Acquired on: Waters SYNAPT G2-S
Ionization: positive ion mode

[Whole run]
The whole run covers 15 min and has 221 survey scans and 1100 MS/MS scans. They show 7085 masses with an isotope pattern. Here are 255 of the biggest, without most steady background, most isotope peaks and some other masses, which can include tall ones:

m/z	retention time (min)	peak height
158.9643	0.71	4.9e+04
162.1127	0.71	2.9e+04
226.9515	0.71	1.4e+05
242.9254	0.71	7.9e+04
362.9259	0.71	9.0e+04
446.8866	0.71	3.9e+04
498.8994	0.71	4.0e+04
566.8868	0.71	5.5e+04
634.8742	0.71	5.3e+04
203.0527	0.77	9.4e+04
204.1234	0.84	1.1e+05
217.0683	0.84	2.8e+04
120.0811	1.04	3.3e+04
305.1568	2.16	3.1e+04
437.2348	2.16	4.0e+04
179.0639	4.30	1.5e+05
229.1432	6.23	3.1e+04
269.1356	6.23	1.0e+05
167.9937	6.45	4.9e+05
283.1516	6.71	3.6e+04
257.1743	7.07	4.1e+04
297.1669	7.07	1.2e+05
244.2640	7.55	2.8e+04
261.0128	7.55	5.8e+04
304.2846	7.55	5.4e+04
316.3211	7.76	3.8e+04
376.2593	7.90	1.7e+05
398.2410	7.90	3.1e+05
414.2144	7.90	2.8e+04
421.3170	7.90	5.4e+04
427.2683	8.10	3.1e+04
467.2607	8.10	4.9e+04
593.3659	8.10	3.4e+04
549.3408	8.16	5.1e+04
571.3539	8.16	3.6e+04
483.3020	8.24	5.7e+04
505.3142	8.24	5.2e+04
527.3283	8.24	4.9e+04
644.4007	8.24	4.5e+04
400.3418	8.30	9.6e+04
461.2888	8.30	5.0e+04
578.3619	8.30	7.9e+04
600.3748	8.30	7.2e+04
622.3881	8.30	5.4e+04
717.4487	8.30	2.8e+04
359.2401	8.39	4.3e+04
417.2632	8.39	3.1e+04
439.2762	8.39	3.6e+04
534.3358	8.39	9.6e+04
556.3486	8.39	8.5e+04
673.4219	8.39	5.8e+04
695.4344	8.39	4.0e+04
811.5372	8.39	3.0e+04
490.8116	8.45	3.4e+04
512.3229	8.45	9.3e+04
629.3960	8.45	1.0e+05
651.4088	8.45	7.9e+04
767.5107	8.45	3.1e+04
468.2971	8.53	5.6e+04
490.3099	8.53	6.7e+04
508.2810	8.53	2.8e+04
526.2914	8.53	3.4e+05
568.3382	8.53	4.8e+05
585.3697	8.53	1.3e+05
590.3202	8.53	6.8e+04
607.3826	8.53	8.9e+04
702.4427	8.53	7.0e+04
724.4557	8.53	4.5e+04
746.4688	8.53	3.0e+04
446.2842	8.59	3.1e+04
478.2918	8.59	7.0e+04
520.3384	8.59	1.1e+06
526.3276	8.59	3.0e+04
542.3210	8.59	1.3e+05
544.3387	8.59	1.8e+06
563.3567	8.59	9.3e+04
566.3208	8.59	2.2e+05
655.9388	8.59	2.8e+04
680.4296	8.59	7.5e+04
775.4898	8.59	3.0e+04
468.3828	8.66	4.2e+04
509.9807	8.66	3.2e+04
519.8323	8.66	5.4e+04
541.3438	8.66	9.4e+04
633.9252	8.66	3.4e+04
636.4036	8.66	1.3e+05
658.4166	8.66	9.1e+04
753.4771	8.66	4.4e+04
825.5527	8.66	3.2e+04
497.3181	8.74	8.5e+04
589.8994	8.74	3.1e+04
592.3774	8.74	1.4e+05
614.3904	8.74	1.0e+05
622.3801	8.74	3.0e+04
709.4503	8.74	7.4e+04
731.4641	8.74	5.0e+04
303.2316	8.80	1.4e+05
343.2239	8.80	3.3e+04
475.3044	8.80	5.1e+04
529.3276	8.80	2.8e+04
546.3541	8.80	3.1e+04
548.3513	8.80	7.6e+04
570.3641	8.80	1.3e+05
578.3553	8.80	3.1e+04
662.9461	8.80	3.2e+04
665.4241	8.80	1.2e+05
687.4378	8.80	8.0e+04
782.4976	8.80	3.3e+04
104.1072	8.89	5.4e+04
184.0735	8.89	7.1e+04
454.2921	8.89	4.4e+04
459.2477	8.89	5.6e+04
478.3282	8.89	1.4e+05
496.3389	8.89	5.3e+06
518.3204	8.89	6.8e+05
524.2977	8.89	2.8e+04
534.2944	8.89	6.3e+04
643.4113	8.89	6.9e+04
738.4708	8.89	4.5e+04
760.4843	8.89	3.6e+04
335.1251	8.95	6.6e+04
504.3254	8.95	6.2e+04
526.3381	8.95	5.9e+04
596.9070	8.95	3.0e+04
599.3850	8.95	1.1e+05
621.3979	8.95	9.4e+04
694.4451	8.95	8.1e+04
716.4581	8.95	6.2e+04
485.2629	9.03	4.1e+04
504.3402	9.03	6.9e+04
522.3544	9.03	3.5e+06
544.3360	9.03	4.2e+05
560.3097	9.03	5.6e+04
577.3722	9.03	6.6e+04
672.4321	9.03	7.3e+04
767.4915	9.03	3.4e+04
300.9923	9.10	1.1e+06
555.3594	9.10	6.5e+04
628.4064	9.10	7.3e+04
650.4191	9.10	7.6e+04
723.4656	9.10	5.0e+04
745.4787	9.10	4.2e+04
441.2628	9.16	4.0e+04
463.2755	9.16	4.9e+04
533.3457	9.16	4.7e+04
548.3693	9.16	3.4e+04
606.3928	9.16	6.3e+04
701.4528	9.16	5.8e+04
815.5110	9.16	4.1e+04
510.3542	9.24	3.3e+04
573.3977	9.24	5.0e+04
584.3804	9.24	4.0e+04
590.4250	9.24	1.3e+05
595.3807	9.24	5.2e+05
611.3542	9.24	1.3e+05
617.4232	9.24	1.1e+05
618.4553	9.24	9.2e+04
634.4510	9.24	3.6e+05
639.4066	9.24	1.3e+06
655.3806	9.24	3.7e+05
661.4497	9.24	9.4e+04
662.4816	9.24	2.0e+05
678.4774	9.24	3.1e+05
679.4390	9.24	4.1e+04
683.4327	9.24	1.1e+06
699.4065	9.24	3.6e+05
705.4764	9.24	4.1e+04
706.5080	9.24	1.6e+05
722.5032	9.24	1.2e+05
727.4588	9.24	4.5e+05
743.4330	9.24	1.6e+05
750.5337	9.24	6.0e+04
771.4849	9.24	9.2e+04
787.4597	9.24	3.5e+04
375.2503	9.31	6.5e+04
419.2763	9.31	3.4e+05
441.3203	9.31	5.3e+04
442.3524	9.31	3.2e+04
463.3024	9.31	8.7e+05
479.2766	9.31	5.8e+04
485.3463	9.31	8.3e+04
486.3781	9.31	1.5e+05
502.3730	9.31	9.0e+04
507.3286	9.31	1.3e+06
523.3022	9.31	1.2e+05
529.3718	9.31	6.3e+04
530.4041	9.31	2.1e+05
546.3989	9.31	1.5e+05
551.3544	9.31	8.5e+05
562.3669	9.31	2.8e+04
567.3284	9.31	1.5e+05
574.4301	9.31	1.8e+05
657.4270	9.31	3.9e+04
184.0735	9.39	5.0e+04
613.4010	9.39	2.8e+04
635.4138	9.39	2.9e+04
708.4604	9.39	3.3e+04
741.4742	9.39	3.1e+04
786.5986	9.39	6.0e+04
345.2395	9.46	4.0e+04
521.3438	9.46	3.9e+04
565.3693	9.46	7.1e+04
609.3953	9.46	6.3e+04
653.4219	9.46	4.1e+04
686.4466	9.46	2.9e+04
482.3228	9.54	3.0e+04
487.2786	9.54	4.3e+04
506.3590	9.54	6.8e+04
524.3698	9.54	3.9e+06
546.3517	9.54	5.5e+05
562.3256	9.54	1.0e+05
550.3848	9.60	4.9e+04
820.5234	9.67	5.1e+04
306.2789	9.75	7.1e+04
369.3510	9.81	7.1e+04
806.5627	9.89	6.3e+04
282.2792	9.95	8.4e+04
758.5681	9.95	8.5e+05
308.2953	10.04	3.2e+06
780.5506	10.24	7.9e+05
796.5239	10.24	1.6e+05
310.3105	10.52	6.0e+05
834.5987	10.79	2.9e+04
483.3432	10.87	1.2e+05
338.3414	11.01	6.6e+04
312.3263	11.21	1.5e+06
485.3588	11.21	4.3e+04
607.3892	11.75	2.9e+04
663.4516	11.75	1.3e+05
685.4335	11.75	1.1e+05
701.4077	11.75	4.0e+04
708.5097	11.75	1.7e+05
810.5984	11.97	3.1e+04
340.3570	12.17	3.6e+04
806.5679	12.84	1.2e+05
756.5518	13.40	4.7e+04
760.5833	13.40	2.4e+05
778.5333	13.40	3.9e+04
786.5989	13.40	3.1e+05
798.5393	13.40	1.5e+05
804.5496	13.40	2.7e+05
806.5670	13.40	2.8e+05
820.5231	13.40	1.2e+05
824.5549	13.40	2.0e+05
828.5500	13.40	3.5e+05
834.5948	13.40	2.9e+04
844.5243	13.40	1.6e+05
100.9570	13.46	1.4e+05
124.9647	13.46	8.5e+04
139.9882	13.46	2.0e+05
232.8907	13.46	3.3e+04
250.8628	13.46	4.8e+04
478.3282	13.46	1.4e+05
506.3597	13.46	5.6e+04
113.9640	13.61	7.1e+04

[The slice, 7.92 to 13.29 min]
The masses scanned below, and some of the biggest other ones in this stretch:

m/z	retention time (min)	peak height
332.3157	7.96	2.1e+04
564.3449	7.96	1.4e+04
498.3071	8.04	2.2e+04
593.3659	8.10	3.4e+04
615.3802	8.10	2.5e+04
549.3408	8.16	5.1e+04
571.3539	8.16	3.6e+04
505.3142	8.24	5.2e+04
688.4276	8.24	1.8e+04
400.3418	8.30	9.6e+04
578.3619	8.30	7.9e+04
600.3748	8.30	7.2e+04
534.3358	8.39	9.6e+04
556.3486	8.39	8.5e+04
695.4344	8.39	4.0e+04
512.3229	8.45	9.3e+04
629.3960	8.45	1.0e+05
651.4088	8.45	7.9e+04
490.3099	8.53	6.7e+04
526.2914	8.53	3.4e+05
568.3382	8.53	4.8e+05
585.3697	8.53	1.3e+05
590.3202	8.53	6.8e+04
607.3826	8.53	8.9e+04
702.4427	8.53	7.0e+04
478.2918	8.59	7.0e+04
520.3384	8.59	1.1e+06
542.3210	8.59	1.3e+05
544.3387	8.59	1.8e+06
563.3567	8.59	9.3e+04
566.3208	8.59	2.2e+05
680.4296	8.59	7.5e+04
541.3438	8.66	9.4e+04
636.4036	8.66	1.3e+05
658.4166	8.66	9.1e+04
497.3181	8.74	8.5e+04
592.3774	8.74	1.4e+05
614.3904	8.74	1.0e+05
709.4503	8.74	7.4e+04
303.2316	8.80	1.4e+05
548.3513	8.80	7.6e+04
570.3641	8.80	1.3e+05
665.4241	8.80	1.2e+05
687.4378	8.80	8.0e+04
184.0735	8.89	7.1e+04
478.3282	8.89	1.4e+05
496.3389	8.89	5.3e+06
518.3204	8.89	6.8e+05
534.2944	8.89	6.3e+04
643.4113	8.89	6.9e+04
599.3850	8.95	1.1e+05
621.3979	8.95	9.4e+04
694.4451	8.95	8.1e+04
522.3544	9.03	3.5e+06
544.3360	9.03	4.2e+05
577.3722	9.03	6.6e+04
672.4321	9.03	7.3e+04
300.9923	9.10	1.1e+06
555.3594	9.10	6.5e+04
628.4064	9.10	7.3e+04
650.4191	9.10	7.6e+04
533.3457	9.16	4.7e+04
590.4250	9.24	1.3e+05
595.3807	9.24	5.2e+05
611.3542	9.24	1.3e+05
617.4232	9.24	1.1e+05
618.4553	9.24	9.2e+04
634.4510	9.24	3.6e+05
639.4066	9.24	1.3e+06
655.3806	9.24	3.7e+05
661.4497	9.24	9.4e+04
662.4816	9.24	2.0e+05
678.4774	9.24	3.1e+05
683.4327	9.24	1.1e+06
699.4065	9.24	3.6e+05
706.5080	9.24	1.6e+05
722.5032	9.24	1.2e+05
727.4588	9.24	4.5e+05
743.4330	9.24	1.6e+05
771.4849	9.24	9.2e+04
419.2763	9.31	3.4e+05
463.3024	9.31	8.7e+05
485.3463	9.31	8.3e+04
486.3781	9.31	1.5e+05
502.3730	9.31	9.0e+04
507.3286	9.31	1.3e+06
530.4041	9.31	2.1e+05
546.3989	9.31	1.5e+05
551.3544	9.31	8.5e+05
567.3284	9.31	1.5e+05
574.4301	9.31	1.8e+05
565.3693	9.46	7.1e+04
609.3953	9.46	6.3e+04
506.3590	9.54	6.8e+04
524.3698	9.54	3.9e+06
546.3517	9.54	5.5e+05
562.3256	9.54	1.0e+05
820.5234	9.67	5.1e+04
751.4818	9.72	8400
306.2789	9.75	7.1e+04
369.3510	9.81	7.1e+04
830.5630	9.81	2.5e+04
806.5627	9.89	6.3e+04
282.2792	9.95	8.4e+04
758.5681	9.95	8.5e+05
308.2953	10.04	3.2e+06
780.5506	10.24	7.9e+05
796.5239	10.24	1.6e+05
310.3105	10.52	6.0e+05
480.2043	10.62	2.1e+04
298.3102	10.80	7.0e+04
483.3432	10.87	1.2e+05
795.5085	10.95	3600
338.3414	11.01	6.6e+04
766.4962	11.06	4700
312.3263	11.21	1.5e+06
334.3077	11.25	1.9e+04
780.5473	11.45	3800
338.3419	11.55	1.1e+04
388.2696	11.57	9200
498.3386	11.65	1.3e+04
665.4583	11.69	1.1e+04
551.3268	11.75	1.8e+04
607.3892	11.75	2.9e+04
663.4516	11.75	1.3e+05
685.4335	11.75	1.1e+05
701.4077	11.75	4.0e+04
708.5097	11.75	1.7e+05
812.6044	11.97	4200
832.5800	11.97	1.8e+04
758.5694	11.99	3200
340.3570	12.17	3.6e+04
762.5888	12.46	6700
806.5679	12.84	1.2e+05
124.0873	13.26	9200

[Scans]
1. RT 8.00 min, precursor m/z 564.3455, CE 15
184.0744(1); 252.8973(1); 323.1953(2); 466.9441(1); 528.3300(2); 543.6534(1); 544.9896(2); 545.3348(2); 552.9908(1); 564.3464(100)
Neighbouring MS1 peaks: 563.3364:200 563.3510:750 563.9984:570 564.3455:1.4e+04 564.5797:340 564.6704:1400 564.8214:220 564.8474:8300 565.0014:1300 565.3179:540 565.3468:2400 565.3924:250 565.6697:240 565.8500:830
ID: Likely multiply charged ion. Another ion of the same compound would help confirm this. The spectrum may be mixed.

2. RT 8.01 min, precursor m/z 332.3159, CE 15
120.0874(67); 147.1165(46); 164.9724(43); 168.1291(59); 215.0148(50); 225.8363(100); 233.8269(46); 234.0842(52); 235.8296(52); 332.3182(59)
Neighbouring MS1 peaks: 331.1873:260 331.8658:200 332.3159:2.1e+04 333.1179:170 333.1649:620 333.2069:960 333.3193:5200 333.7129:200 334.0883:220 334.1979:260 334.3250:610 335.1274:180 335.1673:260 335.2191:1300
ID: Best ion formula, uncertain: C19H42NO3+. A better scan would help confirm this. Much of the strong signal is not assigned to this ion.

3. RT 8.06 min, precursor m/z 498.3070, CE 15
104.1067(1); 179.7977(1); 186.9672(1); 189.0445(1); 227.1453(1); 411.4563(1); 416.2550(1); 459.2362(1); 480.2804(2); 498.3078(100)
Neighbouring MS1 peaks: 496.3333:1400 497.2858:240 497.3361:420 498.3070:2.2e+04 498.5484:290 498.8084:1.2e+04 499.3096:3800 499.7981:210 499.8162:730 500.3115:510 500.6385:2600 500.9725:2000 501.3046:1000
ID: Likely multiply charged ion. Another ion of the same compound would help confirm this.

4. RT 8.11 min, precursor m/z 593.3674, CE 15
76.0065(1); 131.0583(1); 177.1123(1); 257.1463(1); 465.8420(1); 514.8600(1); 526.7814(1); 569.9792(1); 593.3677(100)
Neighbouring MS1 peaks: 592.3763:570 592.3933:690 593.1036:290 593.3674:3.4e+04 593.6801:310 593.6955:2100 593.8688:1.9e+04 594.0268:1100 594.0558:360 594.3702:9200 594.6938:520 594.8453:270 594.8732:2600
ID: Likely multiply charged ion. Another ion of the same compound would help confirm this.

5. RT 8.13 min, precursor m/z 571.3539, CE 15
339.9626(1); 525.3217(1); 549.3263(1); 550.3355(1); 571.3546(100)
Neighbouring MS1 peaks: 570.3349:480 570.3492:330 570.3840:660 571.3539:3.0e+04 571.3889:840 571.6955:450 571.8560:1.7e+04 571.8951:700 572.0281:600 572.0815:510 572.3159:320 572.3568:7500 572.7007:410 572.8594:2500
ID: Likely multiply charged ion. Another ion of the same compound would help confirm this.

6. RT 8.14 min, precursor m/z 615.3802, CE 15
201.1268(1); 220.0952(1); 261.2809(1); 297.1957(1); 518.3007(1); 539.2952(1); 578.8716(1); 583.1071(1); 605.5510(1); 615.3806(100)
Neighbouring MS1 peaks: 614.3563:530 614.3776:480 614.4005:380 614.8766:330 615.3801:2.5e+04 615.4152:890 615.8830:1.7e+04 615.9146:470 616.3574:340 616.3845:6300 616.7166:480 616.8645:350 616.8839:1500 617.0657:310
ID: Likely multiply charged ion. Another ion of the same compound would help confirm this.

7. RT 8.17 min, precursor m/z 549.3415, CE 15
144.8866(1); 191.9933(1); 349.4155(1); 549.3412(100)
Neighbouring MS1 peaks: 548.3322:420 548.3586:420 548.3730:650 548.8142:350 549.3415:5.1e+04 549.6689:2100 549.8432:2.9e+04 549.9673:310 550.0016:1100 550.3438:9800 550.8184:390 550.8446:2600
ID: Likely multiply charged ion. Another ion of the same compound would help confirm this.

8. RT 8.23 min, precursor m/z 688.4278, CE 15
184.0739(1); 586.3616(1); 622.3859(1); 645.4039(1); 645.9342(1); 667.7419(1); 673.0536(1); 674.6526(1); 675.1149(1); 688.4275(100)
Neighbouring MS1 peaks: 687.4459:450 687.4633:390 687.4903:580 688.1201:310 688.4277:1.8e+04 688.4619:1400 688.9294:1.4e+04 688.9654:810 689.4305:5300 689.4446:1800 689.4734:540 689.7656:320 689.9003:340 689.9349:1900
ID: Likely multiply charged ion. Another ion of the same compound would help confirm this. The spectrum may be mixed.

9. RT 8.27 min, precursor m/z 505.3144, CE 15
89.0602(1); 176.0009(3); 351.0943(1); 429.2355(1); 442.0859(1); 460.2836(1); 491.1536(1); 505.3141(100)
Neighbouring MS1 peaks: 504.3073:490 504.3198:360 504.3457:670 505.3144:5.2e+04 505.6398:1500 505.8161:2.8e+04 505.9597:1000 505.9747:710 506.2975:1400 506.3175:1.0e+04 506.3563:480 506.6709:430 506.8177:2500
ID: Likely multiply charged ion. Another ion of the same compound would help confirm this.

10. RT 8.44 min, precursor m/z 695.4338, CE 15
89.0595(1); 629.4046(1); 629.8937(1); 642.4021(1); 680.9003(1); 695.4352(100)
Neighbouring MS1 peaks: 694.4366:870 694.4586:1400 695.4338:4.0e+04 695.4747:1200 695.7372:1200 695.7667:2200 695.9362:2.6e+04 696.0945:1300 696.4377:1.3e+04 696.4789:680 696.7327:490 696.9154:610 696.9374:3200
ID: Likely multiply charged ion. Another ion of the same compound would help confirm this.

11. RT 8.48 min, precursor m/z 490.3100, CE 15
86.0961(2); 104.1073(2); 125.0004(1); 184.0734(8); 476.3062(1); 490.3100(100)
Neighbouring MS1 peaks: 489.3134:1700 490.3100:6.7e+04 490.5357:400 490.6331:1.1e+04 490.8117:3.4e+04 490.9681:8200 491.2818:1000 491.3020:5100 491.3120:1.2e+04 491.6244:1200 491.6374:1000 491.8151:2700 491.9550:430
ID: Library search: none. Formula: undetermined.

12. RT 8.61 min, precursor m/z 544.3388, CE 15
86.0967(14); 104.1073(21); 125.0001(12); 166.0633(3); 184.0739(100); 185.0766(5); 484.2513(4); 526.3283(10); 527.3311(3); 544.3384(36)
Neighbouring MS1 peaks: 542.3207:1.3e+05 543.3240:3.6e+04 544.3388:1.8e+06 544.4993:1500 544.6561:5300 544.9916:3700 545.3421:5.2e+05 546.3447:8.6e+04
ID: LPC 20:4, C28H50NO7P, [M+H]+; lysophosphatidylcholine by its class-specific fragments.
Fragment ions: 86.0967: C5H12N+ | 104.1073: C5H14NO+ | 125.0001: C2H6O4P+ | 184.0739: C5H15NO4P+ | 526.3283: C28H49NO6P+ | 544.3384: precursor

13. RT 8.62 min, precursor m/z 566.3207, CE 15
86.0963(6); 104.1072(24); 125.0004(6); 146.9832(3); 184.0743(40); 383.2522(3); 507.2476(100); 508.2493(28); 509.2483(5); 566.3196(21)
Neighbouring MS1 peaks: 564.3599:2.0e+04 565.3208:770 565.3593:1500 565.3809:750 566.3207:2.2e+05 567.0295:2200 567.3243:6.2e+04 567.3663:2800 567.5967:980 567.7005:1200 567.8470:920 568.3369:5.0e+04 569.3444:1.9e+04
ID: Elutes with scan 12, and the two masses fit one molecule, C28H50NO7P, as [M+H]+ there and [M+Na]+ here. Tentatively the lipid LPC 20:4 (C28H50NO7P, [M+Na]+).
Fragment ions: 86.0963: C5H12N+ | 104.1072: C5H14NO+ | 507.2476: C25H41NaO7P+ | 566.3196: precursor

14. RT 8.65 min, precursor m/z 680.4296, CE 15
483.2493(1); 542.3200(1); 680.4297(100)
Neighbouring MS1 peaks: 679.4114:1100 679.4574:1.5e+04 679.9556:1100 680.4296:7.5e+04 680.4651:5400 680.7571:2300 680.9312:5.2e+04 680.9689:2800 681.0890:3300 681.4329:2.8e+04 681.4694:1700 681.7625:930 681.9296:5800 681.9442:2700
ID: Likely multiply charged ion. Another ion of the same compound would help confirm this. The spectrum may be mixed.

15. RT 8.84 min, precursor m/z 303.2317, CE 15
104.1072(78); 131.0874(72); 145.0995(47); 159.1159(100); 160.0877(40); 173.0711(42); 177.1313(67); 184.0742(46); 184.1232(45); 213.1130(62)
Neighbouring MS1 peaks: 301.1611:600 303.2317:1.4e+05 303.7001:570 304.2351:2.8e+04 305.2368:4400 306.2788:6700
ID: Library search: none. Formula: undetermined.

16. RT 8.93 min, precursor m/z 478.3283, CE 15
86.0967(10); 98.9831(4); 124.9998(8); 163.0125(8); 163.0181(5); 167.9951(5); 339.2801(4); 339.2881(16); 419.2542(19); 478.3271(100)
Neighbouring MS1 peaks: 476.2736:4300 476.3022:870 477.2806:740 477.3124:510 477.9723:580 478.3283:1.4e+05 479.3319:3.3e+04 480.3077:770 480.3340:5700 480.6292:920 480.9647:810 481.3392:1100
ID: Tentatively the lipid LPC 16:0 (C24H50NO7P, [M+H-H2O]+).
Fragment ions: 86.0967: C5H12N+ | 124.9998: C2H6O4P+ | 339.2881: C21H39O3+ | 419.2542: C21H40O6P+ | 478.3271: precursor

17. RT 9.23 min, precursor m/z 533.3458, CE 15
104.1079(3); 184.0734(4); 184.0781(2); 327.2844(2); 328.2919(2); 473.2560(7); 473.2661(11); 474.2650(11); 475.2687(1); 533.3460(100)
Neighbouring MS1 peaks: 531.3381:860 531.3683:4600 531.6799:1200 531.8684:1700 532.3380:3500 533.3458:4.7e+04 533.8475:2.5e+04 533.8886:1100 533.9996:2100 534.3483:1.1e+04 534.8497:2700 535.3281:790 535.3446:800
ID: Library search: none. Formula: undetermined.

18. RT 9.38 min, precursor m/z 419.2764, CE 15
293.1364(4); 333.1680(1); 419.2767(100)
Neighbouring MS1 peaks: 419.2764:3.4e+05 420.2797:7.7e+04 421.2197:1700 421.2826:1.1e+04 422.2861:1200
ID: Best ion formula, uncertain: C23H40NaO5+. A better scan would help confirm this.
Fragment ions: 293.1364: C14H22NaO5+ | 333.1680: C17H26NaO5+ | 419.2767: precursor
Chance of each structure for C23H40O5 [M+Na]+: Pimilprost, CCCCC(C)CC(O)C=CC1C(O)CC2CC(CCOCC(=O)OC)CC21 (0.10) | none of these (0.90)

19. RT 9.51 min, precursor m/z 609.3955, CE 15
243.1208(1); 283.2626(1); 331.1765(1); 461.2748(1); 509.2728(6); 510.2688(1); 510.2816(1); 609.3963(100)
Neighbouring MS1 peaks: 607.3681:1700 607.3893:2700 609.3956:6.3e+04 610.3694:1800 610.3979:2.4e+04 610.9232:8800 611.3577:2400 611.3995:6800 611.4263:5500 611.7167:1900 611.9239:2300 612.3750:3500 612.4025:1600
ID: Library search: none. Formula candidates: C32H58NaO9+, score 0.41.

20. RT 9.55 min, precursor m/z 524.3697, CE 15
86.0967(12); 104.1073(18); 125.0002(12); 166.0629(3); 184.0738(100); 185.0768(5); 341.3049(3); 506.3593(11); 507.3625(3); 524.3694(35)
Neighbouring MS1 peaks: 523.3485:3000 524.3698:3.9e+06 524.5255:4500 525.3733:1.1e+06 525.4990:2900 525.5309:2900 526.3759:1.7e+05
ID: Fragments are those of a lysophosphatidylcholine. Mass fits LPC 18:0, C26H54NO7P, as [M+H]+.
Fragment ions: 86.0967: C5H12N+ | 104.1073: C5H14NO+ | 125.0002: C2H6O4P+ | 184.0738: C5H15NO4P+ | 506.3593: C26H53NO6P+ | 524.3694: precursor

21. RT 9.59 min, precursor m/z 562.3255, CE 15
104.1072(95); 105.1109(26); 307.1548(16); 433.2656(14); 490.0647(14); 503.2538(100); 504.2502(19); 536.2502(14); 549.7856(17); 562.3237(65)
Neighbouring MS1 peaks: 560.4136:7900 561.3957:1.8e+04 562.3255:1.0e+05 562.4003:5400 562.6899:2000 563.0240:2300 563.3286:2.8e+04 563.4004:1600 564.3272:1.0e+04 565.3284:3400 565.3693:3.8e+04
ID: Comes out with scan 20, and together they fit one molecule, C26H54NO7P, as [M+H]+ there and [M+K]+ here. Likely the lipid LPC 18:0 (C26H54NO7P, [M+K]+).
Fragment ions: 104.1072: C5H14NO+ | 503.2538: C23H45KO7P+ | 504.2502: C22H44KNO7P+ | 562.3237: precursor

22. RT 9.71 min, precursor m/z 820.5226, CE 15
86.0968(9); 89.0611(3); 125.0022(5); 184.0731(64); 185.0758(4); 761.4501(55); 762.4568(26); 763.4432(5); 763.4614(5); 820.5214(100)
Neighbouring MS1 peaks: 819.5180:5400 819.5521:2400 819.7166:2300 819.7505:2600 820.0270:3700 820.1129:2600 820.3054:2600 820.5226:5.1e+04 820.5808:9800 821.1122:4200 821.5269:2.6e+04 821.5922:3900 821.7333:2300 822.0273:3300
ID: Best ion formula, uncertain: C42H81KNNaO8P+. Another ion of the same compound would help confirm this. The spectrum may be mixed.
Fragment ions: 86.0968: C5H12N+ | 761.4501: C39H72KNaO8P+ | 820.5214: precursor

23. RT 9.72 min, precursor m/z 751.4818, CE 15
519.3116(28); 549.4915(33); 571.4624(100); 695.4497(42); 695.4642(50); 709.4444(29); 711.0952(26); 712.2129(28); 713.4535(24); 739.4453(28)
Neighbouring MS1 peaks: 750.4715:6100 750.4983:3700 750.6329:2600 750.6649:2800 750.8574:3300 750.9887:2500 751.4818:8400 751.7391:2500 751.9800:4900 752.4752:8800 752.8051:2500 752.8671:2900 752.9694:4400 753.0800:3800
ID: Likely multiply charged ion. Another ion of the same compound would help confirm this. The spectrum may be mixed.

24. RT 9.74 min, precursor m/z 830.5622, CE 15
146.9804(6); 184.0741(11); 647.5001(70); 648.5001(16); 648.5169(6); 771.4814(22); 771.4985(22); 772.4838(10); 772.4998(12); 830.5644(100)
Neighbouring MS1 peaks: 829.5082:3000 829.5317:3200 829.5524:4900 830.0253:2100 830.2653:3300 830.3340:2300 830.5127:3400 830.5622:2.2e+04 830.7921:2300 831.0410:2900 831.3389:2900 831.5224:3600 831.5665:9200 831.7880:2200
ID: Likely the lipid PC 38:5 (C46H82NO8P, [M+Na]+). A better scan would help confirm this. The spectrum may be mixed.
Fragment ions: 771.4985: C43H73NaO8P+ | 772.4998: C43H74NaO8P+• | 830.5644: precursor

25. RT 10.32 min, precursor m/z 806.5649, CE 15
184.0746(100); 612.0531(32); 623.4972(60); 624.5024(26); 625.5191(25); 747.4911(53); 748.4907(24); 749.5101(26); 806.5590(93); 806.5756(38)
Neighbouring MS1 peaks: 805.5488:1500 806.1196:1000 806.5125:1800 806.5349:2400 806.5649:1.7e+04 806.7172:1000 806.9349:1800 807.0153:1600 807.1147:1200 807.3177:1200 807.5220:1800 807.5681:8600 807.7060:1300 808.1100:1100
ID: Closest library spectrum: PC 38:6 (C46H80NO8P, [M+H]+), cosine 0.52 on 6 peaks; too weak to name it. Formula: undetermined. The spectrum may be mixed.

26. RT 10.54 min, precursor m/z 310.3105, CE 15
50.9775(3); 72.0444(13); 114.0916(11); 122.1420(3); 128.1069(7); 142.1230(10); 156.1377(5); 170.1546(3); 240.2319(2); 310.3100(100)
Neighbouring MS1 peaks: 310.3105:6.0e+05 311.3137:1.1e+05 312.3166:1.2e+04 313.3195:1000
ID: Best ion formula, uncertain: C20H40NO+.
Fragment ions: 72.0444: C3H6NO+ | 114.0916: C6H12NO+ | 128.1069: C7H14NO+ | 142.1230: C8H16NO+ | 156.1377: C9H18NO+ | 170.1546: C10H20NO+ | 240.2319: C15H30NO+ | 310.3100: precursor
Chance of each structure for C20H39NO [M+H]+: N-pentylpentadec-9-enamide, CCCCCC=CCCCCCCCC(=O)NCCCCC (0.13) | none of these (0.87)

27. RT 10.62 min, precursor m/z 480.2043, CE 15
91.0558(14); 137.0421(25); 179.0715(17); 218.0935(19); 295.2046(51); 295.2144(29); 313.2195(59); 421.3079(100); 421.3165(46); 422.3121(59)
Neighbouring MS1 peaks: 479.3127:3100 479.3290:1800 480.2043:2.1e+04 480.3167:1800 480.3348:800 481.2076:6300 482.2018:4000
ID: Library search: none. Formula: undetermined.

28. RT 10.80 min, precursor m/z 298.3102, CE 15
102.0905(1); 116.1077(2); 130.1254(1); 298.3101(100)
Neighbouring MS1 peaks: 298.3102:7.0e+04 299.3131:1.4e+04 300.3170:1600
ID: Likely Tridemorph, CCCCCCCCCCCCCN1CC(C)OC(C)C1 or a close isomer (C19H39NO, [M+H]+). A better scan would help confirm this.
Fragment ions: 116.1077: C6H14NO+ | 298.3101: precursor

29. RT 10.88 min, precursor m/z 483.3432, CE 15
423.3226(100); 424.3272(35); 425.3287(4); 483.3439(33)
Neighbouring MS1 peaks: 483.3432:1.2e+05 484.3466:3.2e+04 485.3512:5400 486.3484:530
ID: C29H48NaO4+; most likely C29H48O4 as [M+Na]+. No structure assigned. A better scan would help confirm this.
Fragment ions: 423.3226: C27H44NaO2+ | 483.3439: precursor
Chance of each structure for C29H48O4 [M+Na]+: CC(=O)OC1CCC2(C)C3CCC4(C)C(C(C)CCCC(C)C)CCC4C3CC(=O)C2(O)C1 (0.15) | none of these (0.85)

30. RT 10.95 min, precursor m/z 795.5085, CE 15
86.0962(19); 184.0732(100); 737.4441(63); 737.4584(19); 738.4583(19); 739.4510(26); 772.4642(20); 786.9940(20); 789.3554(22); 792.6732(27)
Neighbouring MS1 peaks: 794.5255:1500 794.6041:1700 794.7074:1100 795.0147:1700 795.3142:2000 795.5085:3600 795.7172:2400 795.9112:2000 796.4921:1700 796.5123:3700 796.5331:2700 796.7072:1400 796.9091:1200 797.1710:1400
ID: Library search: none. Formula: undetermined. The spectrum may be mixed.

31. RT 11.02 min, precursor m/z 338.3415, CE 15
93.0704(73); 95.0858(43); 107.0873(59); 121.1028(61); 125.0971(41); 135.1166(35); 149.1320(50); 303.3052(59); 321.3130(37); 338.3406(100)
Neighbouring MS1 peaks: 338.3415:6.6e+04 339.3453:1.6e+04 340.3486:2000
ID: Tentatively the lipid FA 22:1 amide (C22H43NO, [M+H]+).
Fragment ions: 93.0704: C7H9+ | 95.0858: C7H11+ | 125.0971: C8H13O+ | 135.1166: C10H15+ | 149.1320: C11H17+ | 303.3052: C22H39+ | 338.3406: precursor

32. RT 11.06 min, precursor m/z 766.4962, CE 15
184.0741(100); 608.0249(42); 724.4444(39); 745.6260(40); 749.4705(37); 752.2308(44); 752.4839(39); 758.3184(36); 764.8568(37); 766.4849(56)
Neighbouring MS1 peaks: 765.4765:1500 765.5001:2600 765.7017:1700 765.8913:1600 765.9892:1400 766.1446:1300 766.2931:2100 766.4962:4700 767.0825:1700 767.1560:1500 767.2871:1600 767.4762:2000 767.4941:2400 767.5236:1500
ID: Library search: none. Formula: undetermined. Neutral losses: NH3 to 749.4705. The spectrum may be mixed.

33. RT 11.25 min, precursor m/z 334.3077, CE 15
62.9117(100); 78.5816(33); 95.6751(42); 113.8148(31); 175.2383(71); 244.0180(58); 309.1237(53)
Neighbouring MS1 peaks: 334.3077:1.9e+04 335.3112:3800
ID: Composition C20H41NNaO+; not identified further. Another ion of the same compound would help confirm this. Much of the strong signal is not assigned to this ion.

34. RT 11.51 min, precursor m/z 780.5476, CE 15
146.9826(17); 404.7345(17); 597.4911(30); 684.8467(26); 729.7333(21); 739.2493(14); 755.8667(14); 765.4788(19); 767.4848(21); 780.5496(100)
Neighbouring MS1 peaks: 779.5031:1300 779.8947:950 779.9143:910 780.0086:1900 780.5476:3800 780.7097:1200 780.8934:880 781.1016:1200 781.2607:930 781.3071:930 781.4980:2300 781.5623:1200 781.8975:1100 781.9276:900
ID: Tentatively the lipid PC O-34:3;O (C42H80NO8P, [M+Na]+). The spectrum may be mixed.

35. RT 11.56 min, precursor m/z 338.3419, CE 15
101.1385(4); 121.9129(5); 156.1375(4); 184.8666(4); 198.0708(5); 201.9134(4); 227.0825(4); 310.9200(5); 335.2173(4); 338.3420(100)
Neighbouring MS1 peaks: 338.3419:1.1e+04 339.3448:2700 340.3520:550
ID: Best ion formula, uncertain: C22H44NO+. A better scan would help confirm this.

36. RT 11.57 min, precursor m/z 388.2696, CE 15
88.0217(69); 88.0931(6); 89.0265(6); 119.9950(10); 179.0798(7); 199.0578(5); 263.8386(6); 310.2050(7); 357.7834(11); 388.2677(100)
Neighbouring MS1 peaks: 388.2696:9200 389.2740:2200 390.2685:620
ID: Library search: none. Formula candidates: C21H42NOS2+, score 0.39.

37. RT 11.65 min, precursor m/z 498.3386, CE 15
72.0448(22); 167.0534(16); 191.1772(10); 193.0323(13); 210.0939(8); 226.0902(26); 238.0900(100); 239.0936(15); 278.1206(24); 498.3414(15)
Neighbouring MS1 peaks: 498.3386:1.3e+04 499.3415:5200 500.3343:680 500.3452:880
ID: Best ion formula, uncertain: C31H48NO2S+.
Fragment ions: 72.0448: C3H6NO+ | 167.0534: C9H11OS+ | 193.0323: C10H9O2S+ | 210.0939: C11H16NOS+ | 226.0902: C11H16NO2S+ | 238.0900: C12H16NO2S+ | 278.1206: C15H20NO2S+ | 498.3414: precursor

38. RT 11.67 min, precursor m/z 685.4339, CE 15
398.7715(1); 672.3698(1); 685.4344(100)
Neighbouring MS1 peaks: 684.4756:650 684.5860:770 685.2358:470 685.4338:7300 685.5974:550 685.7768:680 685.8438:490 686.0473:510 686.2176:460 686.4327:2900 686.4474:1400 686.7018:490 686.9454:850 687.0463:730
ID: Composition C42H63NaO4P+; not identified further. Another ion of the same compound would help confirm this. The spectrum may be mixed.

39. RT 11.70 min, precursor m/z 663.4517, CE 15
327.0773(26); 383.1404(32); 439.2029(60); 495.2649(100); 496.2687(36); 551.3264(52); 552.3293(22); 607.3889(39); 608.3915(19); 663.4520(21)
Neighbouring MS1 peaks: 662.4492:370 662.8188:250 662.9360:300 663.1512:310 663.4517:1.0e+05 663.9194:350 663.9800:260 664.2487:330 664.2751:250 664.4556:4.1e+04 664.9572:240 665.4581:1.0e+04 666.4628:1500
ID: Comes out with scan 38, and together they fit one molecule, C42H63O4P, as [M+Na]+ there and [M+H]+ here. Neutral formula C42H63O4P ([M+H]+); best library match Tris(2,4-di-tert-butylphenyl)phosphate, SMILES CC(C)(C)c1ccc(OP(=O)(Oc2ccc(C(C)(C)C)cc2C(C)(C)C)Oc2ccc(C(C)(C)C)cc2C(C)(C)C)c(C(C)(C)C)c1. Class: Organic phosphoric acids and derivatives.
Fragment ions: 327.0773: C18H16O4P+ | 383.1404: C22H24O4P+ | 439.2029: C26H32O4P+ | 495.2649: C30H40O4P+ | 551.3264: C34H48O4P+ | 607.3889: C38H56O4P+ | 663.4520: precursor

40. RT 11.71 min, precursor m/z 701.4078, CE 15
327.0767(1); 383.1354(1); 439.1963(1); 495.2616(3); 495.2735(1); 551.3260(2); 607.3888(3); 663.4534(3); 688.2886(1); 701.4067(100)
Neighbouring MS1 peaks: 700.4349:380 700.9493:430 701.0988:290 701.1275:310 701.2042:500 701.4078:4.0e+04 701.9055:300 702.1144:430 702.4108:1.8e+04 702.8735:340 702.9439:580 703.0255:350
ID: Comes out with scan 39, and the two masses fit one molecule, C42H63O4P, as [M+H]+ there and [M+K]+ here. So this ion is probably C42H63KO4P+.

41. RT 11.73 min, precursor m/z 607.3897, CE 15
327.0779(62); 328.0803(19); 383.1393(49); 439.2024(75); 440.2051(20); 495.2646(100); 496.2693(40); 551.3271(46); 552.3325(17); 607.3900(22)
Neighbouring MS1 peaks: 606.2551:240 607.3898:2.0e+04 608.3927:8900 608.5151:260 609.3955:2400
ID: Appears at about the same time as scan 39, which has this ion among its fragments, so it may be a piece broken off in the ion source. Going by this scan only: C38H56O4P+; most likely C38H55O4P as [M+H]+. No structure assigned. Class: Organic phosphoric acids and derivatives.
Fragment ions: 327.0779: C18H16O4P+ | 383.1393: C22H24O4P+ | 439.2024: C26H32O4P+ | 495.2646: C30H40O4P+ | 551.3271: C34H48O4P+ | 607.3900: precursor
Chance of each structure for C38H55O4P [M+H]+: CC(C)(C)c1ccc(OP(=O)(Oc2ccc(C(C)(C)C)cc2C(C)(C)C)Oc2ccc(C(C)(C)C)cc2C(C)(C)C)cc1 (in silico) (0.20) | none of these (0.80)

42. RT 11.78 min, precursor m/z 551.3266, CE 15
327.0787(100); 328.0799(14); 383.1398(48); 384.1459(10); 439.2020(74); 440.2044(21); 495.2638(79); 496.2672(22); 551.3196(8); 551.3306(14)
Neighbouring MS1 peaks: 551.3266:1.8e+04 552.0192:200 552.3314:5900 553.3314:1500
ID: Comes out with scan 39, which has this ion among its fragments, so it may be a piece broken off in the ion source. Going by this scan only: [M+H]+ of C34H47O4P; best candidate, uncertain: bis(2,4-ditert-butylphenyl) phenyl phosphate, CC(C)(C)c1ccc(OP(=O)(Oc2ccccc2)Oc2ccc(C(C)(C)C)cc2C(C)(C)C)c(C(C)(C)C)c1. Class: Organic phosphoric acids and derivatives.
Fragment ions: 327.0787: C18H16O4P+ | 383.1398: C22H24O4P+ | 439.2020: C26H32O4P+ | 551.3306: precursor
Chance of each structure for C34H47O4P [M+H]+: bis(2,4-ditert-butylphenyl) phenyl phosphate, CC(C)(C)c1ccc(OP(=O)(Oc2ccccc2)Oc2ccc(C(C)(C)C)cc2C(C)(C)C)c(C(C)(C)C)c1 (0.67) | none of these (0.33)

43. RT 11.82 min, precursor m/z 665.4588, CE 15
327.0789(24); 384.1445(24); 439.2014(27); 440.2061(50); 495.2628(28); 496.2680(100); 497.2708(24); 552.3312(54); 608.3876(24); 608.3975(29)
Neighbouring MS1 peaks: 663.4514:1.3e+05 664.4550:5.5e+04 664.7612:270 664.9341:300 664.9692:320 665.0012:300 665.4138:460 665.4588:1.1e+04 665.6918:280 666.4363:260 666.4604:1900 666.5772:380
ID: Best ion formula, uncertain: C42H64O4P+. What was isolated is the M+2 isotope of that ion.

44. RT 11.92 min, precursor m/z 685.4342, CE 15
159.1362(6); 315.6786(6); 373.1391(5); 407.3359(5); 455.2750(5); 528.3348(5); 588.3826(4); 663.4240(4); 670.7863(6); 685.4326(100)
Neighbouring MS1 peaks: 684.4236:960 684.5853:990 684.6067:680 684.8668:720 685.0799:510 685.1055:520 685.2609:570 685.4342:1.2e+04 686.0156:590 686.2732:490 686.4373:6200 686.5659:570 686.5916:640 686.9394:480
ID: This mass peaks at the same time as that of scan 39, and together they fit one molecule, C42H63O4P, as [M+H]+ there and [M+Na]+ here. That would make the ion C42H63NaO4P+.

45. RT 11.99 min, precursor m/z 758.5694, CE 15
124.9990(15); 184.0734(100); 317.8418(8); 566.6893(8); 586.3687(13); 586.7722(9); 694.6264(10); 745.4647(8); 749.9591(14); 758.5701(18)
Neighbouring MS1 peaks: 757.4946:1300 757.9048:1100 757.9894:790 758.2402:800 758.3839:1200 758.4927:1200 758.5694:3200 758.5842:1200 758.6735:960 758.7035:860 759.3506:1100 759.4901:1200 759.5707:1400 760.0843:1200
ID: C42H81NO8P+; most likely C42H80NO8P as [M+H]+. No structure assigned. Class: Glycerophospholipids. The spectrum may be mixed.
Fragment ions: 184.0734: C5H15NO4P+ | 586.3687: C31H55O8P+• | 758.5701: precursor

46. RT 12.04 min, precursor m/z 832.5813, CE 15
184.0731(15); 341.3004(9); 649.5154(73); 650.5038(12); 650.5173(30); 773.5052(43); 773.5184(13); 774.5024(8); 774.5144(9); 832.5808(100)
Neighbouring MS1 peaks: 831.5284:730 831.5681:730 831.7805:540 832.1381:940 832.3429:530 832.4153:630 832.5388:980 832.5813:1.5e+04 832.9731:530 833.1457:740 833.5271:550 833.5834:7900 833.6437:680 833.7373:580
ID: Best ion formula, uncertain: C46H84NNaO8P+. Class: Glycerophospholipids.
Fragment ions: 774.5024: C42H74NNaO8P+ | 774.5144: C43H76NaO8P+• | 832.5808: precursor

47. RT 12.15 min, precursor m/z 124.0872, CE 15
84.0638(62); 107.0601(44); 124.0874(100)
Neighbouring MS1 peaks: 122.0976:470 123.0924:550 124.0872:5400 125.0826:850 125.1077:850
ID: C6H10N3+; most likely C6H9N3 as [M+H]+. No structure assigned.

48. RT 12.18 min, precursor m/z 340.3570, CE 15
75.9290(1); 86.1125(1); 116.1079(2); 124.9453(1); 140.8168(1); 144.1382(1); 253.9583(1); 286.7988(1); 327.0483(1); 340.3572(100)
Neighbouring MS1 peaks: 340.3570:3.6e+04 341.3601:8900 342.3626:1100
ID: Composition C22H46NO+; not identified further. A better scan would help confirm this.

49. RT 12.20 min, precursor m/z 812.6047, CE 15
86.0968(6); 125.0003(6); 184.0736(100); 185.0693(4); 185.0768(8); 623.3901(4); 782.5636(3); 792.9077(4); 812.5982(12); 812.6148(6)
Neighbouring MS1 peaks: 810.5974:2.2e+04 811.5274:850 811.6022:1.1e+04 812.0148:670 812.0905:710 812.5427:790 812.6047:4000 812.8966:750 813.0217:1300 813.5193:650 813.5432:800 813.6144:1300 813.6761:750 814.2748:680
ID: Likely the lipid PC 38:4 (C46H84NO8P, [M+H]+). What was isolated is the M+2 isotope of that ion. The spectrum may be mixed.

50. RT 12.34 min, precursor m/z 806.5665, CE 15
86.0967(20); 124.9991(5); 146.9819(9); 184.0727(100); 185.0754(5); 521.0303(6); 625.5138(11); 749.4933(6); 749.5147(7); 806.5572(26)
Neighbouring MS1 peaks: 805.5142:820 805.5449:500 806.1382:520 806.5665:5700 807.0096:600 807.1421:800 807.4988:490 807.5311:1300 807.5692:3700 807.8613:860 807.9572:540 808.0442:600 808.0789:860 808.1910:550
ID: C46H81NO8P+; most likely C46H80NO8P as [M+H]+. No structure assigned. Class: Glycerophospholipids. The spectrum may be mixed.
Fragment ions: 86.0967: C5H12N+ | 124.9991: C2H6O4P+ | 184.0727: C5H15NO4P+ | 749.5147: C43H74O8P+

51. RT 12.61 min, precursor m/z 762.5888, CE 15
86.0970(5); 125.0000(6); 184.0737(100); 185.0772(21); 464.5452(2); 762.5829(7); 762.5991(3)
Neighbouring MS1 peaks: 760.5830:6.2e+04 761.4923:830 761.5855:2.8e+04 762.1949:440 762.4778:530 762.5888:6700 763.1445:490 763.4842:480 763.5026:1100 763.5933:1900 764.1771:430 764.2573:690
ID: Likely the lipid PC 34:1 (C42H82NO8P, [M+H]+). What was isolated is the M+2 isotope of that ion. The spectrum may be mixed.

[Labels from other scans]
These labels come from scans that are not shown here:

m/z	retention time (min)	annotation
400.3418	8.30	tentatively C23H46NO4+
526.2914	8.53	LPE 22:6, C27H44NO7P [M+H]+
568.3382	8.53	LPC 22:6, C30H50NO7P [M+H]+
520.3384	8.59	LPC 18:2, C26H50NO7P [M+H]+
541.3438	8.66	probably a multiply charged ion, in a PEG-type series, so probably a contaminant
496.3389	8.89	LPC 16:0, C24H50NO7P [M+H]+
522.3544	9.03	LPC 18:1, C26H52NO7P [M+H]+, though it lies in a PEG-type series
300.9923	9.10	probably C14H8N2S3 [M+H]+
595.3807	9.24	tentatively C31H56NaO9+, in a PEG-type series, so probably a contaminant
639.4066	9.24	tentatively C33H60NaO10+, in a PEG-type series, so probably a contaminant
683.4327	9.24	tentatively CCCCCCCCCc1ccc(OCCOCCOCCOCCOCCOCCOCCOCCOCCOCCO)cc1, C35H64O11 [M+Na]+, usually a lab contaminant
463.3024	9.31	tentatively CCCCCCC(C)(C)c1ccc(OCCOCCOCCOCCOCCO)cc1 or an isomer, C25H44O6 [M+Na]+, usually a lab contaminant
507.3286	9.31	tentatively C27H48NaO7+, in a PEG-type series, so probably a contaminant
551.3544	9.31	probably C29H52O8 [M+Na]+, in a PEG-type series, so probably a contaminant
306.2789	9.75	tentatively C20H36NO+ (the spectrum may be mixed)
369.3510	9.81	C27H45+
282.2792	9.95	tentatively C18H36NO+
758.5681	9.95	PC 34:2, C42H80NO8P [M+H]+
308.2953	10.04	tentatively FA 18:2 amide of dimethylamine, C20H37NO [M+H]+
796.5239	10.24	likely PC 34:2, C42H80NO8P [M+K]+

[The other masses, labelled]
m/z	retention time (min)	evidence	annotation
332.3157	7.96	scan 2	tentatively C19H42NO3+ (the spectrum may be mixed)
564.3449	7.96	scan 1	probably a multiply charged ion
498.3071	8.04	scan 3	probably a multiply charged ion, in a PEG-type series, so probably a contaminant
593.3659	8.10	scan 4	probably a multiply charged ion, in a PEG-type series, so probably a contaminant
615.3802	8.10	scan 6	probably a multiply charged ion, in a PEG-type series, so probably a contaminant
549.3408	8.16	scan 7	probably a multiply charged ion, in a PEG-type series, so probably a contaminant
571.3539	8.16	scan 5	probably a multiply charged ion, in a PEG-type series, so probably a contaminant
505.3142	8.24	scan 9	probably a multiply charged ion, in a PEG-type series, so probably a contaminant
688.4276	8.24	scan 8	probably a multiply charged ion, in a PEG-type series, so probably a contaminant
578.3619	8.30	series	probably an ethoxylated polymer, in a series 44.026 Da apart in neutral mass
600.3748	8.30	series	probably an ethoxylated polymer, in a series 44.026 Da apart in neutral mass
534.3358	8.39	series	probably an ethoxylated polymer, in a series 44.026 Da apart in neutral mass
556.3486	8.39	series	probably an ethoxylated polymer, in a series 44.026 Da apart in neutral mass
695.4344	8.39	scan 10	probably a multiply charged ion, in a PEG-type series, so probably a contaminant
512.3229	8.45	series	probably an ethoxylated polymer, in a series 44.026 Da apart in neutral mass
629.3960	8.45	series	probably an ethoxylated polymer, in a series 44.026 Da apart in neutral mass
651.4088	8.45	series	probably an ethoxylated polymer, in a series 44.026 Da apart in neutral mass
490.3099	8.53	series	probably an ethoxylated polymer, in a series 44.026 Da apart in neutral mass
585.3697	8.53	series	probably an ethoxylated polymer, in a series 44.026 Da apart in neutral mass
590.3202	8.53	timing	probably [M+Na]+ of the molecule that gives 568.3382 (LPC 22:6)
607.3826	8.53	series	probably an ethoxylated polymer, in a series 44.026 Da apart in neutral mass
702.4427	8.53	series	probably an ethoxylated polymer, in a series 44.026 Da apart in neutral mass
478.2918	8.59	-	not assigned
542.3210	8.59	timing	probably [M+Na]+ of the molecule that gives 520.3384 (LPC 18:2)
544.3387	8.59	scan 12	LPC 20:4, C28H50NO7P [M+H]+
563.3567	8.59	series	probably an ethoxylated polymer, in a series 44.026 Da apart in neutral mass
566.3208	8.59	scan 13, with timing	probably [M+Na]+ of the molecule that gives 544.3387 (LPC 20:4)
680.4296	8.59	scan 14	probably a multiply charged ion, in a PEG-type series, so probably a contaminant
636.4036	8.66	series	probably an ethoxylated polymer, in a series 44.026 Da apart in neutral mass
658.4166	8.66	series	probably an ethoxylated polymer, in a series 44.026 Da apart in neutral mass
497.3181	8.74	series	probably an ethoxylated polymer, in a series 44.026 Da apart in neutral mass
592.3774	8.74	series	probably an ethoxylated polymer, in a series 44.026 Da apart in neutral mass
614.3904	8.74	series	probably an ethoxylated polymer, in a series 44.026 Da apart in neutral mass
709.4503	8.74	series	probably an ethoxylated polymer, in a series 44.026 Da apart in neutral mass
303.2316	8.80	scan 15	not assigned
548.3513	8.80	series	probably an ethoxylated polymer, in a series 44.026 Da apart in neutral mass
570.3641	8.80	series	probably an ethoxylated polymer, in a series 44.026 Da apart in neutral mass
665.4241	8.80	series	probably an ethoxylated polymer, in a series 44.026 Da apart in neutral mass
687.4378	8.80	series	probably an ethoxylated polymer, in a series 44.026 Da apart in neutral mass
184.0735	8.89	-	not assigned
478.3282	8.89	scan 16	tentatively LPC 16:0, C24H50NO7P [M+H-H2O]+, though it lies in a PEG-type series
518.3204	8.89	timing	probably [M+Na]+ of the molecule that gives 496.3389 (LPC 16:0)
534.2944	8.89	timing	probably [M+K]+ of the molecule that gives 496.3389 (LPC 16:0)
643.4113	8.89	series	probably an ethoxylated polymer, in a series 44.026 Da apart in neutral mass
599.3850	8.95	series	probably an ethoxylated polymer, in a series 44.026 Da apart in neutral mass
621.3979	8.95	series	probably an ethoxylated polymer, in a series 44.026 Da apart in neutral mass
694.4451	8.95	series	probably an ethoxylated polymer, in a series 44.026 Da apart in neutral mass
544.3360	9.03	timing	probably [M+Na]+ of the molecule that gives 522.3544 (LPC 18:1), though it lies in a PEG-type series
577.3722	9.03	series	probably an ethoxylated polymer, in a series 44.026 Da apart in neutral mass
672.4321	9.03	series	probably an ethoxylated polymer, in a series 44.026 Da apart in neutral mass
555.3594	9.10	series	probably an ethoxylated polymer, in a series 44.026 Da apart in neutral mass
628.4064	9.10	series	probably an ethoxylated polymer, in a series 44.026 Da apart in neutral mass
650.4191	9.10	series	probably an ethoxylated polymer, in a series 44.026 Da apart in neutral mass
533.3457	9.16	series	probably an ethoxylated polymer, in a series 44.026 Da apart in neutral mass
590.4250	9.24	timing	probably [M+NH4]+ of the molecule that gives 595.3807 (tentatively C31H56O9), in a PEG-type series, so probably a contaminant
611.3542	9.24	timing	probably [M+K]+ of the molecule that gives 595.3807 (tentatively C31H56O9), in a PEG-type series, so probably a contaminant
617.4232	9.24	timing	probably [M+H]+ of the molecule that gives 639.4066 (tentatively C33H60O10), in a PEG-type series, so probably a contaminant
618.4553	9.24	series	probably an ethoxylated polymer, in a series 44.026 Da apart in neutral mass
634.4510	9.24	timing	probably [M+NH4]+ of the molecule that gives 639.4066 (tentatively C33H60O10), in a PEG-type series, so probably a contaminant
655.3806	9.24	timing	probably [M+K]+ of the molecule that gives 639.4066 (tentatively C33H60O10), in a PEG-type series, so probably a contaminant
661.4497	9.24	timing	probably [M+H]+ of the molecule that gives 683.4327 (C35H64O11), usually a lab contaminant
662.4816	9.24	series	probably an ethoxylated polymer, in a series 44.026 Da apart in neutral mass
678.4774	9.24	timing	probably [M+NH4]+ of the molecule that gives 683.4327 (C35H64O11), usually a lab contaminant
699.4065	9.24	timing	probably [M+K]+ of the molecule that gives 683.4327 (C35H64O11), usually a lab contaminant
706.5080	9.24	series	probably an ethoxylated polymer, in a series 44.026 Da apart in neutral mass
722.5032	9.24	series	probably an ethoxylated polymer, in a series 44.026 Da apart in neutral mass
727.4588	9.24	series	probably an ethoxylated polymer, in a series 44.026 Da apart in neutral mass
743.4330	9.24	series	probably an ethoxylated polymer, in a series 44.026 Da apart in neutral mass
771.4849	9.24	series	probably an ethoxylated polymer, in a series 44.026 Da apart in neutral mass
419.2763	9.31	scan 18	tentatively C23H40NaO5+, in a PEG-type series, so probably a contaminant
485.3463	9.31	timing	probably [M+H]+ of the molecule that gives 507.3286 (tentatively C27H48O7), in a PEG-type series, so probably a contaminant
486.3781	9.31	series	probably an ethoxylated polymer, in a series 44.026 Da apart in neutral mass
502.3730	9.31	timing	probably [M+NH4]+ of the molecule that gives 507.3286 (tentatively C27H48O7), in a PEG-type series, so probably a contaminant
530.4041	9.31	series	probably an ethoxylated polymer, in a series 44.026 Da apart in neutral mass
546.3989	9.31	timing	probably [M+NH4]+ of the molecule that gives 551.3544 (C29H52O8), in a PEG-type series, so probably a contaminant
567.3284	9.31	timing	probably [M+K]+ of the molecule that gives 551.3544 (C29H52O8), in a PEG-type series, so probably a contaminant
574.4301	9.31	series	probably an ethoxylated polymer, in a series 44.026 Da apart in neutral mass
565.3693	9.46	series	probably an ethoxylated polymer, in a series 44.026 Da apart in neutral mass
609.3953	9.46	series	probably an ethoxylated polymer, in a series 44.026 Da apart in neutral mass
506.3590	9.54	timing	probably [M+H-H2O]+ of the molecule that gives 524.3698 (LPC 18:0)
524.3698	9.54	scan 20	LPC 18:0, C26H54NO7P [M+H]+
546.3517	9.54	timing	probably [M+Na]+ of the molecule that gives 524.3698 (LPC 18:0)
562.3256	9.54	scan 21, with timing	probably [M+K]+ of the molecule that gives 524.3698 (LPC 18:0)
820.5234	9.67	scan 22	tentatively C42H81KNNaO8P+ (the spectrum may be mixed)
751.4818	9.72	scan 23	probably a multiply charged ion
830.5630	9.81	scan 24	likely PC 38:5, C46H82NO8P [M+Na]+ (the spectrum may be mixed)
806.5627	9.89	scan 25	not assigned
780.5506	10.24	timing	probably [M+Na]+ of the molecule that gives 796.5239 (likely PC 34:2)
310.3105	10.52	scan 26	tentatively C20H40NO+
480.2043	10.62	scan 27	not assigned
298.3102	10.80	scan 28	likely Tridemorph or an isomer, C19H39NO [M+H]+
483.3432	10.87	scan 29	probably C29H48O4 [M+Na]+
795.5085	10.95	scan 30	not assigned
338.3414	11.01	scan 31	tentatively FA 22:1 amide, C22H43NO [M+H]+, usually a lab contaminant
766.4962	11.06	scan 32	not assigned
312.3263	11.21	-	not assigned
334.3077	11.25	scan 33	probably C20H41NNaO+ (the spectrum may be mixed)
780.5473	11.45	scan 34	tentatively PC O-34:3;O, C42H80NO8P [M+Na]+ (the spectrum may be mixed)
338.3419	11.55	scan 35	tentatively C22H44NO+
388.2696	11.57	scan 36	not assigned
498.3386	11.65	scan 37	tentatively C31H48NO2S+
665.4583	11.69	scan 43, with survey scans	probably an isotope peak of 663.4516
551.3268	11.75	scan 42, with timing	tentatively bis(2,4-ditert-butylphenyl) phenyl phosphate, C34H47O4P [M+H]+, usually a lab contaminant, though it may just be an in-source fragment of the molecule that gives 663.4516 (putatively Tris(2,4-di-tert-butylphenyl)phosphate), usually a lab contaminant
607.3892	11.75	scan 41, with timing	C38H56O4P+, probably an in-source fragment of the molecule that gives 663.4516 (putatively Tris(2,4-di-tert-butylphenyl)phosphate), usually a lab contaminant
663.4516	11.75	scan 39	putatively Tris(2,4-di-tert-butylphenyl)phosphate, C42H63O4P [M+H]+, usually a lab contaminant
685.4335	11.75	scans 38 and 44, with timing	probably [M+Na]+ of the molecule that gives 663.4516 (putatively Tris(2,4-di-tert-butylphenyl)phosphate), usually a lab contaminant
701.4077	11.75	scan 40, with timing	probably [M+K]+ of the molecule that gives 663.4516 (putatively Tris(2,4-di-tert-butylphenyl)phosphate), usually a lab contaminant
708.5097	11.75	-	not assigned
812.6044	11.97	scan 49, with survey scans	probably an isotope peak of 810.5984
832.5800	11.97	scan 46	tentatively C46H84NNaO8P+
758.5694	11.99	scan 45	probably C42H80NO8P [M+H]+ (the spectrum may be mixed)
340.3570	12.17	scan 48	probably C22H46NO+
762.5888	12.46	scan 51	perhaps an isotope peak of C42H83NO8P+
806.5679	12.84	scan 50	probably C46H80NO8P [M+H]+ (the spectrum may be mixed)
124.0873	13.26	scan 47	probably C6H9N3 [M+H]+

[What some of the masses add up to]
- At 8.53 min, 2 masses probably come from one molecule, LPC 22:6 (C30H50NO7P): 568.3382 [M+H]+ and 590.3202 [M+Na]+.
- At 8.59 min, 2 masses probably come from one molecule, LPC 20:4 (C28H50NO7P): 544.3387 [M+H]+ and 566.3208 [M+Na]+.
- At 8.59 min, 2 masses probably come from one molecule, LPC 18:2 (C26H50NO7P): 520.3384 [M+H]+ and 542.3210 [M+Na]+.
- At 8.89 min, 3 masses probably come from one molecule, LPC 16:0 (C24H50NO7P): 496.3389 [M+H]+, 518.3204 [M+Na]+ and 534.2944 [M+K]+.
- At 9.03 min, 2 masses probably come from one molecule, LPC 18:1 (C26H52NO7P), though it lies in a PEG-type series: 522.3544 [M+H]+ and 544.3360 [M+Na]+.
- At 9.24 min, 4 masses probably come from one molecule, tentatively CCCCCCCCCc1ccc(OCCOCCOCCOCCOCCOCCOCCOCCOCCOCCO)cc1 (C35H64O11), usually a lab contaminant: 683.4327 [M+Na]+, 661.4497 [M+H]+, 678.4774 [M+NH4]+ and 699.4065 [M+K]+.
- At 9.24 min, 4 masses probably come from one molecule, C33H60O10, in a PEG-type series, so probably a contaminant: 639.4066 [M+Na]+, 617.4232 [M+H]+, 634.4510 [M+NH4]+ and 655.3806 [M+K]+.
- At 9.24 min, 3 masses probably come from one molecule, C31H56O9, in a PEG-type series, so probably a contaminant: 595.3807 [M+Na]+, 590.4250 [M+NH4]+ and 611.3542 [M+K]+.
- At 9.31 min, 3 masses probably come from one molecule, C29H52O8, in a PEG-type series, so probably a contaminant: 551.3544 [M+Na]+, 546.3989 [M+NH4]+ and 567.3284 [M+K]+.
- At 9.31 min, 3 masses probably come from one molecule, C27H48O7, in a PEG-type series, so probably a contaminant: 507.3286 [M+Na]+, 485.3463 [M+H]+ and 502.3730 [M+NH4]+.
- At 9.54 min, 4 masses probably come from one molecule, LPC 18:0 (C26H54NO7P): 524.3698 [M+H]+, 546.3517 [M+Na]+, 562.3256 [M+K]+ and 506.3590 [M+H-H2O]+.
- At 10.24 min, 2 masses probably come from one molecule, likely PC 34:2 (C42H80NO8P): 796.5239 [M+K]+ and 780.5506 [M+Na]+.
- At 11.75 min, 4 masses probably come from one molecule, putatively Tris(2,4-di-tert-butylphenyl)phosphate (C42H63O4P), usually a lab contaminant: 663.4516 [M+H]+, 685.4335 [M+Na]+, 701.4077 [M+K]+ and 607.3892 fragment.